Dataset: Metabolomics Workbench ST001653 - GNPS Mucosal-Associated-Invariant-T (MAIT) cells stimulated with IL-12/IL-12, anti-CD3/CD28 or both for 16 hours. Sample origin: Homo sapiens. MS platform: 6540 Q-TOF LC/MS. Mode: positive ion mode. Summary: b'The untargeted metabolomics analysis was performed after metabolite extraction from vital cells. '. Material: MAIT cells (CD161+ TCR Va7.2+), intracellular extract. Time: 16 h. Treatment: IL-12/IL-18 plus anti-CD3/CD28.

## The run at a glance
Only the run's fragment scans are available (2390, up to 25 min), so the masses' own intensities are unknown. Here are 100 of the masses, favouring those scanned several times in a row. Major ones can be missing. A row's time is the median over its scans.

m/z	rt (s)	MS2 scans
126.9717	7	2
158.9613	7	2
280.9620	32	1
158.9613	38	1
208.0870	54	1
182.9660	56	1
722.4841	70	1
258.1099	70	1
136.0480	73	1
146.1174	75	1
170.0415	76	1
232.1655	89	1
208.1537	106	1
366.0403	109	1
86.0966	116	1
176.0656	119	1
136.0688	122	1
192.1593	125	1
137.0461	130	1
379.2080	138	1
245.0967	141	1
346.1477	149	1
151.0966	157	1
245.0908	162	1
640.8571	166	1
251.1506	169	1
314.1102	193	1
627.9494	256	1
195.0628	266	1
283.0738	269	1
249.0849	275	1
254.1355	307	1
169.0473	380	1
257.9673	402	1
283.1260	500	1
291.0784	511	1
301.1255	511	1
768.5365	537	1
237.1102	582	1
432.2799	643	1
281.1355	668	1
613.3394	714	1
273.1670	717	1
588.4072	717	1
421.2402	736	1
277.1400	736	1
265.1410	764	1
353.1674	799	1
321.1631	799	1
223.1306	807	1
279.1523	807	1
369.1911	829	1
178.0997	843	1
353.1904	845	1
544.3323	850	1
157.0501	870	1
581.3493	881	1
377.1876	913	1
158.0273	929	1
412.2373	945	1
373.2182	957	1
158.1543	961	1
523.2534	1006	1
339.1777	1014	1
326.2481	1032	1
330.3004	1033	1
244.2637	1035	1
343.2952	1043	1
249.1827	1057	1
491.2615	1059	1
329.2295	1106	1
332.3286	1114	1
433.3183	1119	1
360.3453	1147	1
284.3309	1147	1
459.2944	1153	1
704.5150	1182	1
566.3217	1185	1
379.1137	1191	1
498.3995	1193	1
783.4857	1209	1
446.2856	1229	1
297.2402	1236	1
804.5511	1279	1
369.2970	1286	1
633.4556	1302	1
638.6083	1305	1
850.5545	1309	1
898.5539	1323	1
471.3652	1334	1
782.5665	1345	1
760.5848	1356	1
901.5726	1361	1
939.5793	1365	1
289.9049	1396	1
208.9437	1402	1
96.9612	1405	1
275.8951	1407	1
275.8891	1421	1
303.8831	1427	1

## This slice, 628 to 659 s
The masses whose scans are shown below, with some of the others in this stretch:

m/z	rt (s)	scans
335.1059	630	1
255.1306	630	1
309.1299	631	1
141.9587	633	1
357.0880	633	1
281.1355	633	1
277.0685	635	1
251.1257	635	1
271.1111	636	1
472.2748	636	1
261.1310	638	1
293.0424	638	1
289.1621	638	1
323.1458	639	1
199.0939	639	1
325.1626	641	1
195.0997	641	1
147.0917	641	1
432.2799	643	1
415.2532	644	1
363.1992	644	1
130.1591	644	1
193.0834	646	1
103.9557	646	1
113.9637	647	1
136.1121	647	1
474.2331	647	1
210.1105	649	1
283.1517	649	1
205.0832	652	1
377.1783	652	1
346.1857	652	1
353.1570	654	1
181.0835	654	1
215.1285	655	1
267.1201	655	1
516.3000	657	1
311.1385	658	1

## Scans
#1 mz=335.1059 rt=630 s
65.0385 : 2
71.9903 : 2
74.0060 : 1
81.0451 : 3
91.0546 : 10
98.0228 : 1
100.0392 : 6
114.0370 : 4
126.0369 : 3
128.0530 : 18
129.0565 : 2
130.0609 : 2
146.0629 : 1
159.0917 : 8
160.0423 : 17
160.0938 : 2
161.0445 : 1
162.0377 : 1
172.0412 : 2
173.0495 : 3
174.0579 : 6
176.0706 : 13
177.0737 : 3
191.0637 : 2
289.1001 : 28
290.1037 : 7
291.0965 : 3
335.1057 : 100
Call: Formula C16H18N2O4S, ion [M+H]+. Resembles Penicillin G (CC1(C)SC2C(NC(=O)Cc3ccccc3)C(=O)N2C1C(=O)O) but not peak for peak; possibly an isomer.
Peak formulas, by exact mass: 335.1057 C16H19N2O4S+ (precursor) | 289.1001 C15H17N2O2S+ (loss of CH2O2) | 176.0706 C10H10NO2+ (loss of C6H9NO2S) | 174.0579 C7H12NO2S+ (loss of C9H7NO2) | 160.0423 C6H10NO2S+ (loss of C10H9NO2) | 159.0917 C10H11N2+ (loss of C6H8O4S) | 146.0629 C6H12NOS+ (loss of C10H7NO3) | 128.0530 C6H10NS+ | 100.0392 C4H6NO2+

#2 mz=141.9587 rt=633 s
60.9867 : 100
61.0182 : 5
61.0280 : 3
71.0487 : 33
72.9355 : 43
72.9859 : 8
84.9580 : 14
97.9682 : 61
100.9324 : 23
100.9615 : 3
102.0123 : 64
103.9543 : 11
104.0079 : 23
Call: Reads as inorganic or metal-containing ion.

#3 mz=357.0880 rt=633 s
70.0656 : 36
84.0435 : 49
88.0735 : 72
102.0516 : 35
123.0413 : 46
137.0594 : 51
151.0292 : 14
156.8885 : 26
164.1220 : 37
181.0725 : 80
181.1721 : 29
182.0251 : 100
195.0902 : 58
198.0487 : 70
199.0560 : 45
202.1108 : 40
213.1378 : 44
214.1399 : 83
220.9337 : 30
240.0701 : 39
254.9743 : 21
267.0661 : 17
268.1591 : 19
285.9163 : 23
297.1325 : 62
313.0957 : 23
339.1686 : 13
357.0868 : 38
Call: Comes out with scan 1, and the two masses fit one molecule, C16H18N2O4S, as [M+H]+ there and [M+Na]+ here. [M+Na]+ of C16H18N2O4S; a weak lead is Penicillin G, CC1(C)SC2C(NC(=O)Cc3ccccc3)C(=O)N2C1C(=O)O or something close to it.
Peak formulas, by exact mass: 357.0868 C16H18N2NaO4S+ (precursor) | 240.0701 C11H14NO3S+ (loss of C5H4NNaO) | 213.1378 C14H17N2+ (loss of C2HNaO4S) | 202.1108 C12H14N2O+• | 199.0560 C11H12NaS+ (loss of C5H6N2O4) | 198.0487 C13H10S+• | 195.0902 C11H12N2Na+ (loss of C5H6O4S) | 182.0251 C6H9NNaO2S+ (loss of C10H9NO2) | 181.0725 C9H11NO3+• | 137.0594 C8H9O2+ | 123.0413 C5H8NaO2+ | 84.0435 C4H6NO+ | 70.0656 C4H8N+

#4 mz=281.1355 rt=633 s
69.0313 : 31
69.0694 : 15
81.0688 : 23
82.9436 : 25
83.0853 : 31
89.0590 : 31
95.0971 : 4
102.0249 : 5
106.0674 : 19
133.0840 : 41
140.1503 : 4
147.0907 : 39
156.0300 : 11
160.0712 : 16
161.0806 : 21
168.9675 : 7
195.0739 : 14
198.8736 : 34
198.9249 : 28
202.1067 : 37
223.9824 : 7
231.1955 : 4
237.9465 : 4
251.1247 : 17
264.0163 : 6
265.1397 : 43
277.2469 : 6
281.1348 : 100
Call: Mass differences fit CH2O to 251.1247. Small ions: 89.0590 C4H9O2+, 83.0853 C6H11+, 69.0694 C5H9+. Commonly read as 89.0590 (polyethylene glycol unit), though other structures fit.

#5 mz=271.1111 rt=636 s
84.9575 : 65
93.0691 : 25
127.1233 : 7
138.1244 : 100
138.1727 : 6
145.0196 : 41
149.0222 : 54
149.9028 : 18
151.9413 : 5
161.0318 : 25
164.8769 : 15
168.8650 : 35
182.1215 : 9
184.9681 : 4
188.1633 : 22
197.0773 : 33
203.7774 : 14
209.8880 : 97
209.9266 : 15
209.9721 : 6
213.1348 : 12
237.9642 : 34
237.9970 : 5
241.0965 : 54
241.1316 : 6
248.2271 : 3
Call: Small ions: 127.1233 C7H15N2+, 93.0691 C7H9+.

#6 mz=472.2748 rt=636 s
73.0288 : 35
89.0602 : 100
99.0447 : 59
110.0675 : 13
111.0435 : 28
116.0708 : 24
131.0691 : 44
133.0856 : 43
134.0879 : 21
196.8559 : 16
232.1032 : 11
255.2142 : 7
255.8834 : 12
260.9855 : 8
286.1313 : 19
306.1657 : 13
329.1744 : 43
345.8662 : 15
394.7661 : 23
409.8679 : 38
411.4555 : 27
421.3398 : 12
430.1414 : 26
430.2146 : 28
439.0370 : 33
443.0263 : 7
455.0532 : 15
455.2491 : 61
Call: Tentative composition C20H42NO11+.

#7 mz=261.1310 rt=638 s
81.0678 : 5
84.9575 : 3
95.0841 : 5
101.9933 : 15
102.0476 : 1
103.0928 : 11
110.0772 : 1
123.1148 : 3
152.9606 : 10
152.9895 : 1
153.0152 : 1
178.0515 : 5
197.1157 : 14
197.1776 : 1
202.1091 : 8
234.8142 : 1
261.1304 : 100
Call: Mass differences fit CH2O2 + H2O to 197.1157, C6H12O6 to 81.0678.

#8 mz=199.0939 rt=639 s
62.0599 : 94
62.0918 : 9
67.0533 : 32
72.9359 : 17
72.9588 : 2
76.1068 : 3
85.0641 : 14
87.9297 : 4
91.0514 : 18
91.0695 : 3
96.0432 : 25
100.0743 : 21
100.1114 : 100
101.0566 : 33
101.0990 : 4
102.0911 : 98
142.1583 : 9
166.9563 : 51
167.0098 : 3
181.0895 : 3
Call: Small ions: 62.0599 C2H8NO+.

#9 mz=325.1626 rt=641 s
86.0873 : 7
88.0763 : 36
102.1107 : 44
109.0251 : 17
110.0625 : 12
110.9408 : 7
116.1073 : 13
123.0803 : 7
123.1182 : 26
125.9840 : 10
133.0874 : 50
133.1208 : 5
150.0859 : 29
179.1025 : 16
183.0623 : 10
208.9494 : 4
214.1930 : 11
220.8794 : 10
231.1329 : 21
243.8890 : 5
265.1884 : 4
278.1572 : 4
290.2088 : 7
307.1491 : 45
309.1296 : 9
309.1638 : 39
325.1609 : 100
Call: Small ions: 116.1073 C6H14NO+, 88.0763 C4H10NO+.

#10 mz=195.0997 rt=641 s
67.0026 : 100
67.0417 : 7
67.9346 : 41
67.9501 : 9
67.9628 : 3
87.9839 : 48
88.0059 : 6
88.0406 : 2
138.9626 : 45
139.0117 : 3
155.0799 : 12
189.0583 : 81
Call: Tentative composition C9H16NaO3+. A better scan would help confirm this. Much of the strong signal is not assigned to this ion.

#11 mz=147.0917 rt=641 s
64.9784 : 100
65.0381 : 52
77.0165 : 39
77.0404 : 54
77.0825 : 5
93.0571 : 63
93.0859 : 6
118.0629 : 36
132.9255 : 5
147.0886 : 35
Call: Ion C9H11N2+, likely [M+H]+ of C9H10N2; structure open. Much of the strong signal is not assigned to this ion.

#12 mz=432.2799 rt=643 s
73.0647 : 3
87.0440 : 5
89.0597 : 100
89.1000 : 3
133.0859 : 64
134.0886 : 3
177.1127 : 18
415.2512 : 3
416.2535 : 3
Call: [M+NH4]+ of C18H38O10, probably Nonaethylene glycol, OCCOCCOCCOCCOCCOCCOCCOCCOCCO.
Peak formulas, by exact mass: 177.1127 C8H17O4+ (piece *CCOCCOCCOCCO) | 133.0859 C6H13O3+ (piece *CCOCCOCCO) | 89.0597 C4H9O2+ (piece *CCOCCO) | 87.0440 C4H7O2+
Possible structures for C18H38O10 [M+NH4]+ (probability): 0.87 Nonaethylene glycol, OCCOCCOCCOCCOCCOCCOCCOCCOCCO | 0.13 not listed

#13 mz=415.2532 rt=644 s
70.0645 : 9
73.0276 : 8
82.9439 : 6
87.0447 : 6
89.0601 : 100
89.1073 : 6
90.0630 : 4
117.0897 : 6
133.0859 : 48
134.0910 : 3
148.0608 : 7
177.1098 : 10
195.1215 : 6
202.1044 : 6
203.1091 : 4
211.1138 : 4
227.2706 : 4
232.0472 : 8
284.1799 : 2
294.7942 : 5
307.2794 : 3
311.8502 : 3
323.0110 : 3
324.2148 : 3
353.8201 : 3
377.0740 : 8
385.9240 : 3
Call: Comes out with scan 12, and the two masses fit one molecule, C18H38O10, as [M+NH4]+ there and [M+H]+ here. [M+H]+ of C18H38O10, probably Nonaethylene glycol, OCCOCCOCCOCCOCCOCCOCCOCCOCCO. A better scan would help confirm this.
Peak formulas, by exact mass: 133.0859 C6H13O3+ (piece *CCOCCOCCO) | 89.0601 C4H9O2+ (piece *CCOCCO) | 87.0447 C4H7O2+ | 73.0276 C3H5O2+
Possible structures for C18H38O10 [M+H]+ (probability): 0.76 Nonaethylene glycol, OCCOCCOCCOCCOCCOCCOCCOCCOCCO | 0.03 OCCOCCOCCOCCOCCOCC(O)CCC(CO)(CO)CO | 0.21 not listed

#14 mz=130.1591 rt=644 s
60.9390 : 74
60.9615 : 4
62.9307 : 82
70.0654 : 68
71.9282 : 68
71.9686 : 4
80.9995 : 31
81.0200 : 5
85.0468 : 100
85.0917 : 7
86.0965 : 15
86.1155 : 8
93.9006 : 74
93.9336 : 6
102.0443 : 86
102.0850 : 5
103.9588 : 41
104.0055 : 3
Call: The ion is C8H20N+. Much of the strong signal is not assigned to this ion.

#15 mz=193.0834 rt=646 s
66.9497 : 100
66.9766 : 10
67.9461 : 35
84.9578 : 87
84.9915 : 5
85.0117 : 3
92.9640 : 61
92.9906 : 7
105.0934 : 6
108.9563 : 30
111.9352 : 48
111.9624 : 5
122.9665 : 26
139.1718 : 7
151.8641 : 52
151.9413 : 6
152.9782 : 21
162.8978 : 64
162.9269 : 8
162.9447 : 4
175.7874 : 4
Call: The ion is C9H14NaO3+. Another ion of the same compound would help confirm this. Much of the strong signal is not assigned to this ion.

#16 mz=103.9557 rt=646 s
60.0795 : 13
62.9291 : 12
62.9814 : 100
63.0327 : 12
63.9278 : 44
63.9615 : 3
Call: Reads as inorganic or metal-containing ion. A better scan would help confirm this.

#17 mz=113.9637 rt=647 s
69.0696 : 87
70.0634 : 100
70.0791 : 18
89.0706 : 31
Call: Reads as inorganic or metal-containing ion. A better scan would help confirm this.

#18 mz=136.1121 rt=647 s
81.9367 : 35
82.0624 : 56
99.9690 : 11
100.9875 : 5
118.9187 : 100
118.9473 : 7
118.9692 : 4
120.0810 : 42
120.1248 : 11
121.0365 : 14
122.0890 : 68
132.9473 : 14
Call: The ion is C9H14N+. Much of the strong signal is not assigned to this ion.

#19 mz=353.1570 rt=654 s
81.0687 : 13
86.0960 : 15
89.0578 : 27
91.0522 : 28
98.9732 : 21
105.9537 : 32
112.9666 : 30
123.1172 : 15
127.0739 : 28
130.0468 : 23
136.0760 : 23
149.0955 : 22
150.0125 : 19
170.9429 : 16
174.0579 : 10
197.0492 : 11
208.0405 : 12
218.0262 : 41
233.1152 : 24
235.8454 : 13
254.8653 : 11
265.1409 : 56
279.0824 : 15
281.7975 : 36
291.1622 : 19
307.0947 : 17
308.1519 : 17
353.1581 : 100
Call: Small ions: 136.0760 C8H10NO+, 123.1172 C9H15+, 86.0960 C5H12N+. Commonly read as 136.0760 (tyrosine immonium), 86.0960 (leucine or isoleucine immonium), though other structures fit.

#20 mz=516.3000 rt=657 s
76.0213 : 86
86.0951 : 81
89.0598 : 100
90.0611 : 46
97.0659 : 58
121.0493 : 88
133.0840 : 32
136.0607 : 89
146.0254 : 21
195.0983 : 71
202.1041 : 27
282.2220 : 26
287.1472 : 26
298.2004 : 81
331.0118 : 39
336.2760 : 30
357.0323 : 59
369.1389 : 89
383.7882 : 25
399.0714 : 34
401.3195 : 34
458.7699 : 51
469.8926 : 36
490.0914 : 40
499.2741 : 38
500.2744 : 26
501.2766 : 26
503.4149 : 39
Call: Tentative composition C22H46NO12+. This spectrum alone may not be enough to confirm it. Much of the strong signal is not assigned to this ion.

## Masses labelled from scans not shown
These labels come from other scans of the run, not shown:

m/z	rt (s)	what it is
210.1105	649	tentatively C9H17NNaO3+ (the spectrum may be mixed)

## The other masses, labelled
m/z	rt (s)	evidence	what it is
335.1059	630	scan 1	tentatively Penicillin G or an isomer, C16H18N2O4S [M+H]+
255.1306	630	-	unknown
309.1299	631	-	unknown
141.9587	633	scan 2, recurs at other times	probably an inorganic or metal-containing ion (perhaps background, or a peak's tail)
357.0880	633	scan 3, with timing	probably [M+Na]+ of the molecule that gives 335.1059 (tentatively Penicillin G or an isomer)
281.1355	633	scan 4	unknown
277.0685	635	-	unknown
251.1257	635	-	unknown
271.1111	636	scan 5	unknown
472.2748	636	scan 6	tentatively C20H42NO11+
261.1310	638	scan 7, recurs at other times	unknown (perhaps background, or a peak's tail)
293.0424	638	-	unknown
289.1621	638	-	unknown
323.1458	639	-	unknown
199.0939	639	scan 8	unknown
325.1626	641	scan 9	unknown
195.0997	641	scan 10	tentatively C9H16NaO3+ (the spectrum may be mixed)
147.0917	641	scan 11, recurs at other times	probably C9H10N2 [M+H]+ (the spectrum may be mixed) (perhaps background, or a peak's tail)
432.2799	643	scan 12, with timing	probably [M+NH4]+ of the molecule that gives 415.2532 (likely Nonaethylene glycol), usually a lab contaminant
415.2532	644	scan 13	likely Nonaethylene glycol, C18H38O10 [M+H]+, usually a lab contaminant
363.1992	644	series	likely an ethoxylated polymer, in a series with steps of C2H4O
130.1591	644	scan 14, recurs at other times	probably C8H20N+ (the spectrum may be mixed) (perhaps background, or a peak's tail)
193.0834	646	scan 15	probably C9H14NaO3+ (the spectrum may be mixed)
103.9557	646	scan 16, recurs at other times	probably an inorganic or metal-containing ion (perhaps background, or a peak's tail)
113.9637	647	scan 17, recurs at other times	probably an inorganic or metal-containing ion (perhaps background, or a peak's tail)
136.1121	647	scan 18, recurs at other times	probably C9H14N+ (the spectrum may be mixed) (perhaps background, or a peak's tail)
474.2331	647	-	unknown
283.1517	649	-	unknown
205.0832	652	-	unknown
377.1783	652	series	likely an ethoxylated polymer, in a series with steps of C2H4O
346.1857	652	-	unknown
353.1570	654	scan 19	unknown
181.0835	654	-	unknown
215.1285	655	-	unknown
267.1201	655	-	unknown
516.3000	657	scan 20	tentatively C22H46NO12+ (the spectrum may be mixed)
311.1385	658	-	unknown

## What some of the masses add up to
- At 630 s, 2 masses probably come from one molecule, tentatively Penicillin G or an isomer (C16H18N2O4S): 335.1059 [M+H]+ and 357.0880 [M+Na]+.
- At 644 s, 2 masses probably come from one molecule, likely Nonaethylene glycol (C18H38O10), usually a lab contaminant: 415.2532 [M+H]+ and 432.2799 [M+NH4]+.